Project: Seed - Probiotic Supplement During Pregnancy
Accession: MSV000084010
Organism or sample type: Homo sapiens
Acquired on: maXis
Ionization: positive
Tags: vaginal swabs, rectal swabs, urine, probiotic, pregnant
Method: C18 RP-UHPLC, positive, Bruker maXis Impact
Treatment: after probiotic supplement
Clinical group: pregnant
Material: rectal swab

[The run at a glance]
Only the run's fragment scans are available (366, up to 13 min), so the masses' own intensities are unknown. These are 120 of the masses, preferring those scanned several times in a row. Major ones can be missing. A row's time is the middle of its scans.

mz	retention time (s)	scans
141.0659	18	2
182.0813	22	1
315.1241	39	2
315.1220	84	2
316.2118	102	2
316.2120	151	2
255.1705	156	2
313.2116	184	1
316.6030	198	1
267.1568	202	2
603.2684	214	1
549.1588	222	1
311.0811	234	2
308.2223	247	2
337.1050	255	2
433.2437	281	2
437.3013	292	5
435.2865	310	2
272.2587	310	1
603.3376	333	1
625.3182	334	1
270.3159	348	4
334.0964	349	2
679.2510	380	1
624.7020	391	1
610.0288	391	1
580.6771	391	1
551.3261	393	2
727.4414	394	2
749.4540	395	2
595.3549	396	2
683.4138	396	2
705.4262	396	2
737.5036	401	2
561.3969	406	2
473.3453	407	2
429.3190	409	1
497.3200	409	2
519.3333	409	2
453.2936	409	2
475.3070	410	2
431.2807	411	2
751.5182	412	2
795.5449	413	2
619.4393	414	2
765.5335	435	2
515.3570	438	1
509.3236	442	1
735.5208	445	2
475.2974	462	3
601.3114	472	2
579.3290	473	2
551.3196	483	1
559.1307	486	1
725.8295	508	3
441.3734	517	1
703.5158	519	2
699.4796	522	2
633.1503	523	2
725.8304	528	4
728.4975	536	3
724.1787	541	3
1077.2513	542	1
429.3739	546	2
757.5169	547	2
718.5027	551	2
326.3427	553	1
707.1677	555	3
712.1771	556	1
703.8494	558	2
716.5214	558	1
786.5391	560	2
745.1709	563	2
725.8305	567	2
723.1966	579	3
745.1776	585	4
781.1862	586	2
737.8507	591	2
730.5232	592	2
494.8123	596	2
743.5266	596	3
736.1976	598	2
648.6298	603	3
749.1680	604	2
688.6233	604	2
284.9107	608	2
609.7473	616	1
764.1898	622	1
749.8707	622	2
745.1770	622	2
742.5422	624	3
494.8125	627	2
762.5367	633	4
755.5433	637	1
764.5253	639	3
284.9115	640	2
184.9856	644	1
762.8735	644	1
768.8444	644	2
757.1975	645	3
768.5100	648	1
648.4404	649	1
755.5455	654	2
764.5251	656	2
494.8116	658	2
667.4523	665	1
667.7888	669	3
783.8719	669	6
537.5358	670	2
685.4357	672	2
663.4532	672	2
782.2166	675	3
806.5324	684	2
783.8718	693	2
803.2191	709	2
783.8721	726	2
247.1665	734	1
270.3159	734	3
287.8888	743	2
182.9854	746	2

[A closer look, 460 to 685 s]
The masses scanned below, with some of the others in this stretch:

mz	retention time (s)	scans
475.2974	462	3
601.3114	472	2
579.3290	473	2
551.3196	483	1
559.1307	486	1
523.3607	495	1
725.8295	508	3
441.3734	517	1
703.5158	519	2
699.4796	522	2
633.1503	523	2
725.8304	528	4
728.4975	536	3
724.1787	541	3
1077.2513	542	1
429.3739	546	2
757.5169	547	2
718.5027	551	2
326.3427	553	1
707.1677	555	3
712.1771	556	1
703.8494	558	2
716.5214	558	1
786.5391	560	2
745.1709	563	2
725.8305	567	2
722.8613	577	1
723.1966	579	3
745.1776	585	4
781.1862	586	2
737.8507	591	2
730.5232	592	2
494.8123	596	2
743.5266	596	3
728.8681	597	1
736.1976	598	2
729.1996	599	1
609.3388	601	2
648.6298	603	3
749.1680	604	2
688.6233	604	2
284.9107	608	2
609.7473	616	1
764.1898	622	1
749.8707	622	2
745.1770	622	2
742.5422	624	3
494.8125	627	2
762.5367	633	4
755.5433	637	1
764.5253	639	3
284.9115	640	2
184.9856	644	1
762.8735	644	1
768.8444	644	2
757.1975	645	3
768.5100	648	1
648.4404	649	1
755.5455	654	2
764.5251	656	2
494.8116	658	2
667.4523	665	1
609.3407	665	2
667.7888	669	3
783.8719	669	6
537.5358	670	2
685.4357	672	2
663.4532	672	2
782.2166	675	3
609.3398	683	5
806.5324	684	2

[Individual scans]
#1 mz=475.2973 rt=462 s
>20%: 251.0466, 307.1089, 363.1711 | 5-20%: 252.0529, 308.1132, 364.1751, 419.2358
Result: [M+H]+ of C28H43O4P; best candidate, uncertain: bis(2,4-ditert-butylphenyl) hydrogen phosphate, CC(C)(C)c1ccc(OP(=O)(O)Oc2ccc(C(C)(C)C)cc2C(C)(C)C)c(C(C)(C)C)c1. (p = 0.58).
Ranked candidates for C28H43O4P [M+H]+: bis(2,4-ditert-butylphenyl) hydrogen phosphate, CC(C)(C)c1ccc(OP(=O)(O)Oc2ccc(C(C)(C)C)cc2C(C)(C)C)c(C(C)(C)C)c1 (58%) | other (42%)
Annotated peaks: m/z 419.2358 C24H36O4P+ (loss of C4H8) | m/z 363.1711 C20H28O4P+ | m/z 307.1089 C16H20O4P+

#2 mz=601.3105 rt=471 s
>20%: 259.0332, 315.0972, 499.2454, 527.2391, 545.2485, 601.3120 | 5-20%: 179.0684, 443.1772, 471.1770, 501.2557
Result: C28H51NaO10P+; most likely C28H51O10P as [M+Na]+. No structure assigned. (p = 0.84).
Annotated peaks: m/z 601.3120 C28H51NaO10P+ (precursor) | m/z 545.2485 C24H43NaO10P+ (loss of C4H8) | m/z 527.2391 C24H41NaO9P+ (loss of C4H10O) | m/z 501.2557 C23H43NaO8P+ | m/z 471.1770 C20H33NaO9P+ | m/z 443.1772 C19H33NaO8P+ | m/z 179.0684 C8H12NaO3+

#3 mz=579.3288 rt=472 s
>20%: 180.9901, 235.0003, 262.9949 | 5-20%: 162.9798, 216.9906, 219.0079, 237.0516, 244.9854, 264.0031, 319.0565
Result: Elutes with scan 2, and the two masses fit one molecule, C28H51O10P, as [M+Na]+ there and [M+H]+ here. That would make the ion C28H52O10P+.
Annotated peaks: m/z 244.9854 C8H6O7P+ | m/z 237.0516 C8H14O6P+ | m/z 216.9906 C7H6O6P+ | m/z 180.9901 C4H6O6P+ | m/z 162.9798 C4H4O5P+

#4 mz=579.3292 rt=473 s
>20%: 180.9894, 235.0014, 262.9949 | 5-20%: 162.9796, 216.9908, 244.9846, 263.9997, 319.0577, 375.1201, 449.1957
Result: Elutes with scan 2, and the two masses fit one molecule, C28H51O10P, as [M+Na]+ there and [M+H]+ here. So this ion is probably C28H52O10P+.
Annotated peaks: m/z 449.1957 C20H34O9P+ | m/z 244.9846 C8H6O7P+ | m/z 216.9908 C7H6O6P+ | m/z 180.9894 C4H6O6P+ | m/z 162.9796 C4H4O5P+

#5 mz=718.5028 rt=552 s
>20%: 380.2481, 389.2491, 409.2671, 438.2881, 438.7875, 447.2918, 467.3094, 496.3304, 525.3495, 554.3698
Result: Tentative formulas, best first: C38H73NO9P+ 0.13.

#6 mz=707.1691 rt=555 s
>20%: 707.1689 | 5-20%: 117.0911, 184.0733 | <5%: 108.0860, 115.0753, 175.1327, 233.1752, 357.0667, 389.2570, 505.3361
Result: Likely siloxane background ion. A better scan would help confirm this. (p = 0.92)

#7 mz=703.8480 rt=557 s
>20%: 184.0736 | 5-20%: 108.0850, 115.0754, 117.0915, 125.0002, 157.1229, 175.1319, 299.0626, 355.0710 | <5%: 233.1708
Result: Likely siloxane background ion. A better scan would help confirm this. (p = 0.93)

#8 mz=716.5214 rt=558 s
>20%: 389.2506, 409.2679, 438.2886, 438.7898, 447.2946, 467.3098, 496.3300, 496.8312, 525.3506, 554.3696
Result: Tentative formulas, best first: C39H75NO8P+ 0.19.

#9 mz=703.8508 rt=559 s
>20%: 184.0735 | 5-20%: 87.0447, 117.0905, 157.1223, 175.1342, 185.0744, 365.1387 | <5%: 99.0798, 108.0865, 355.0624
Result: Likely siloxane background ion. A better scan would help confirm this. (p = 0.93)

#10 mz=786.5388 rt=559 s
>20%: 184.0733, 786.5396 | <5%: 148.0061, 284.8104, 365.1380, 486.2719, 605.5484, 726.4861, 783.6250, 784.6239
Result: Ion formula probably C44H78NNaO7P+. This ion alone may not settle the call. (p = 0.55).
Annotated peaks: m/z 786.5396 C44H78NNaO7P+ (precursor) | m/z 726.4861 C41H70NNaO6P+ (loss of C3H8O) | m/z 486.2719 C26H42NNaO4P+

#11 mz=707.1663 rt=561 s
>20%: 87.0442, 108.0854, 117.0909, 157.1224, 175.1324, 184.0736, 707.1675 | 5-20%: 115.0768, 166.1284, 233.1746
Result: Likely siloxane background ion. A better scan would help confirm this. (p = 0.92)

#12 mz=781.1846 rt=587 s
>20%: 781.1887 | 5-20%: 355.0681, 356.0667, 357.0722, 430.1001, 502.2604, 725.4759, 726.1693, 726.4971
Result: Likely siloxane background ion. A better scan would help confirm this. (p = 0.90)

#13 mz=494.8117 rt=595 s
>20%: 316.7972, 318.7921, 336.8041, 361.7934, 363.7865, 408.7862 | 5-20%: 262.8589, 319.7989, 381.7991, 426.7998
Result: Likely inorganic or metal-containing ion. (p = 0.80)

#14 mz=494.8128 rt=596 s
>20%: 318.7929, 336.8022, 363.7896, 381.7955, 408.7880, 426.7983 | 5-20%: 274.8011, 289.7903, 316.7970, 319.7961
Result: Likely inorganic or metal-containing ion. (p = 0.80)

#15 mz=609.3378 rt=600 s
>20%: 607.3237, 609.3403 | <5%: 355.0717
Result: Ion formula probably C34H50NaO8+. A better scan would help confirm this.

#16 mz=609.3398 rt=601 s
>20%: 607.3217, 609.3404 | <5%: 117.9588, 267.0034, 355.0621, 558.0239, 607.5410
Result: Ion formula probably C34H50NaO8+. A better scan would help confirm this.

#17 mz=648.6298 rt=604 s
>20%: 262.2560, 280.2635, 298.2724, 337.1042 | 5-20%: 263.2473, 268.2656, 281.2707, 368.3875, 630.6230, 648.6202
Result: C42H82NO3+; most likely C42H81NO3 as [M+H]+. No structure assigned. (p = 0.90).
Annotated peaks: m/z 630.6230 C42H80NO2+ (loss of H2O) | m/z 368.3875 C24H50NO+ | m/z 298.2724 C18H36NO2+ | m/z 280.2635 C18H34NO+ | m/z 268.2656 C17H34NO+ | m/z 262.2560 C18H32N+

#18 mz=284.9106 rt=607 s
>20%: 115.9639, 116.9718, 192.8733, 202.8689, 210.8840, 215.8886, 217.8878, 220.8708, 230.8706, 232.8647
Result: Likely inorganic or metal-containing ion. (p = 0.80)

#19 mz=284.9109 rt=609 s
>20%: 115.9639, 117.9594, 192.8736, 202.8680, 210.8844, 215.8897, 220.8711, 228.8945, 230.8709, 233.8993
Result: Likely inorganic or metal-containing ion. (p = 0.80)

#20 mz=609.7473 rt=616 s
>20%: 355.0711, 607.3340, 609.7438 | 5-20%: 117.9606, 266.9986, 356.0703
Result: Likely siloxane background ion. A better scan would help confirm this. (p = 0.93)

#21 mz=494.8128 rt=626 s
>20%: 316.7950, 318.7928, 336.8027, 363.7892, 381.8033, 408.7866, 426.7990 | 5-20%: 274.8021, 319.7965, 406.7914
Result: Likely inorganic or metal-containing ion. (p = 0.80)

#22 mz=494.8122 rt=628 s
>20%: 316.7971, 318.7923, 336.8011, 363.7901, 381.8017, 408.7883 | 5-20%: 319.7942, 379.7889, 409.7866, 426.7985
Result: Likely inorganic or metal-containing ion. (p = 0.80)

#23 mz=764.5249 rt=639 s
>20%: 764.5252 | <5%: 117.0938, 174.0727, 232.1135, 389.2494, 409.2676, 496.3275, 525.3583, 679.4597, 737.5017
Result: Ion formula probably C43H75NO8P+. A better scan would help confirm this. (p = 0.69).
Annotated peaks: m/z 764.5252 C43H75NO8P+ (precursor) | m/z 232.1135 C17H14N+

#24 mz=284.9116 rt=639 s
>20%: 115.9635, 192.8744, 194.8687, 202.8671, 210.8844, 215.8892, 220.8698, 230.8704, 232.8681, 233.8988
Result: Likely inorganic or metal-containing ion. (p = 0.80)

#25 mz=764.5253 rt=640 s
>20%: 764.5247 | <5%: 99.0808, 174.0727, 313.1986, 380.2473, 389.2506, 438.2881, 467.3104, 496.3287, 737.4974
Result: Ion formula probably C43H75NO8P+. A better scan would help confirm this. (p = 0.72).
Annotated peaks: m/z 764.5247 C43H75NO8P+ (precursor) | m/z 467.3104 C23H48O7P+ | m/z 99.0808 C6H11O+

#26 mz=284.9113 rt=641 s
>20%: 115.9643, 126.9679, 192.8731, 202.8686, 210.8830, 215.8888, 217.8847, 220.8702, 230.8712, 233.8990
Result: Likely inorganic or metal-containing ion. (p = 0.80)

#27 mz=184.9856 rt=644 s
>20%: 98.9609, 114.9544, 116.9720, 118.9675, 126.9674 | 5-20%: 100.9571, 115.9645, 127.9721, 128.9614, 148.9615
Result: Likely inorganic or metal-containing ion. (p = 0.80)

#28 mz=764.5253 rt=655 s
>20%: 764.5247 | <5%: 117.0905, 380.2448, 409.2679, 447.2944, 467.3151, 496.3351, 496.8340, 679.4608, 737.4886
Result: Ion formula probably C43H75NO8P+.
Annotated peaks: m/z 764.5247 C43H75NO8P+ (precursor) | m/z 496.3351 C24H51NO7P+ | m/z 380.2448 C21H34NO5+ | m/z 117.0905 C6H13O2+

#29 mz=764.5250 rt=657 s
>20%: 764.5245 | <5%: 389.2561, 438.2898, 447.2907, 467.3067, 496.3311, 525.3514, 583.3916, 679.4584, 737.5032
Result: Ion formula probably C43H75NO8P+. A better scan would help confirm this. (p = 0.75).
Annotated peaks: m/z 764.5245 C43H75NO8P+ (precursor) | m/z 525.3514 C26H54O8P+

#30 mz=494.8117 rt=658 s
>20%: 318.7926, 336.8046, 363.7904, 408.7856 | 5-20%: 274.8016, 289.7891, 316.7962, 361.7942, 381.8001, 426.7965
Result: Likely inorganic or metal-containing ion. (p = 0.80)

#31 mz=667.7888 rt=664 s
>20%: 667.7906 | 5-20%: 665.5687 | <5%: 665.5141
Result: Likely inorganic or metal-containing ion. A better scan would help confirm this. (p = 0.76)

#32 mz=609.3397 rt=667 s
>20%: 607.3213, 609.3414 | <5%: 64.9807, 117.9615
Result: Ion formula probably C34H50NaO8+. A better scan would help confirm this.

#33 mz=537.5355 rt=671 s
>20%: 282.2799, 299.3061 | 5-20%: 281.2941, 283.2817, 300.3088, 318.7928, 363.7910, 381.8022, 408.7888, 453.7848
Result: Tentatively N-[2-(hexadecanoylamino)ethyl]hexadecanamide, CCCCCCCCCCCCCCCC(=O)NCCNC(=O)CCCCCCCCCCCCCCC or a related isomer (C34H68N2O2, [M+H]+). (p = 0.65).
Annotated peaks: m/z 299.3061 C18H39N2O+ | m/z 282.2799 C18H36NO+ | m/z 281.2941 C18H37N2+

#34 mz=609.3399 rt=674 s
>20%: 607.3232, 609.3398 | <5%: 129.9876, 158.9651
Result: Ion formula probably C34H50NaO8+. A better scan would help confirm this.

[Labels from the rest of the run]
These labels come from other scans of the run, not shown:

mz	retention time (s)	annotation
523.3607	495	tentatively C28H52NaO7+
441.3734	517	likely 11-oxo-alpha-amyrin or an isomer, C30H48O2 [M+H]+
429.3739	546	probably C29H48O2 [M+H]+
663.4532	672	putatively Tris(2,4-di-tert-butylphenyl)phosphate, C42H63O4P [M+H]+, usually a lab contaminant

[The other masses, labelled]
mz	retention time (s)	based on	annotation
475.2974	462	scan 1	tentatively bis(2,4-ditert-butylphenyl) hydrogen phosphate, C28H43O4P [M+H]+, usually a lab contaminant
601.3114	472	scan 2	probably C28H51O10P [M+Na]+
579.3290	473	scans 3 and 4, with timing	probably [M+H]+ of the molecule that gives 601.3114 (C28H51O10P)
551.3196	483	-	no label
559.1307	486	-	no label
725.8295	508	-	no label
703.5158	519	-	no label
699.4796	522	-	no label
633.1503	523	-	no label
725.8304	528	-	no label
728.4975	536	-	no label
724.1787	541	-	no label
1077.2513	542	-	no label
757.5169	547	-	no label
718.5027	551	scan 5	no label
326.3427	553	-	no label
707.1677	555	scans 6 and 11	probably a siloxane background ion
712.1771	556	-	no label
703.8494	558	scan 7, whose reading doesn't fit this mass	no label
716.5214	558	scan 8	no label
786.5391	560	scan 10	tentatively C44H78NNaO7P+
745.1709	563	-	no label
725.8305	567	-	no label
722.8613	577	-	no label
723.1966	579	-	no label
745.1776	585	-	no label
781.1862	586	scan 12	probably a siloxane background ion
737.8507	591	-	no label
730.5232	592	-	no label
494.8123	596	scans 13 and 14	probably an inorganic or metal-containing ion
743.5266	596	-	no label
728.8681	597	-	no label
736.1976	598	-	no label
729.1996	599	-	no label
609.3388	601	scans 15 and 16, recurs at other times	tentatively C34H50NaO8+ (perhaps background, or a peak's tail)
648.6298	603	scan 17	probably C42H81NO3 [M+H]+
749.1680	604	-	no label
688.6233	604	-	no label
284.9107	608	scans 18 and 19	probably an inorganic or metal-containing ion
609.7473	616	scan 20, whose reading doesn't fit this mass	no label
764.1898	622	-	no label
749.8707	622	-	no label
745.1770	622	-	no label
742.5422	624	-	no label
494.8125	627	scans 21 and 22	probably an inorganic or metal-containing ion
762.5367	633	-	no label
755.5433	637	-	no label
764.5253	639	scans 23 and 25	tentatively C43H75NO8P+
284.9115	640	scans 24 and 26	probably an inorganic or metal-containing ion
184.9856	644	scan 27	probably an inorganic or metal-containing ion
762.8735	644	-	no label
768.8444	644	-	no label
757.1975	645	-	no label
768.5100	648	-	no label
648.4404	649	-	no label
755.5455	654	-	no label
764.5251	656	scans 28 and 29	tentatively C43H75NO8P+
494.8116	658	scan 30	probably an inorganic or metal-containing ion
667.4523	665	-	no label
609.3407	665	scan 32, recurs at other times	tentatively C34H50NaO8+ (perhaps background, or a peak's tail)
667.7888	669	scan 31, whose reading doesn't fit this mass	no label
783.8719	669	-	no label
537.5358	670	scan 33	tentatively N-[2-(hexadecanoylamino)ethyl]hexadecanamide or an isomer, C34H68N2O2 [M+H]+, usually a lab contaminant
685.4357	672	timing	probably [M+Na]+ of the molecule that gives 663.4532 (putatively Tris(2,4-di-tert-butylphenyl)phosphate), usually a lab contaminant
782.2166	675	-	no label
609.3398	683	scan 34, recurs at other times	tentatively C34H50NaO8+ (perhaps background, or a peak's tail)
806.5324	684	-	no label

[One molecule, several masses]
- At 472 s, 2 masses probably come from one molecule, C28H51O10P: 601.3114 [M+Na]+ and 579.3290 [M+H]+.
- At 672 s, 2 masses probably come from one molecule, putatively Tris(2,4-di-tert-butylphenyl)phosphate (C42H63O4P), usually a lab contaminant: 663.4532 [M+H]+ and 685.4357 [M+Na]+.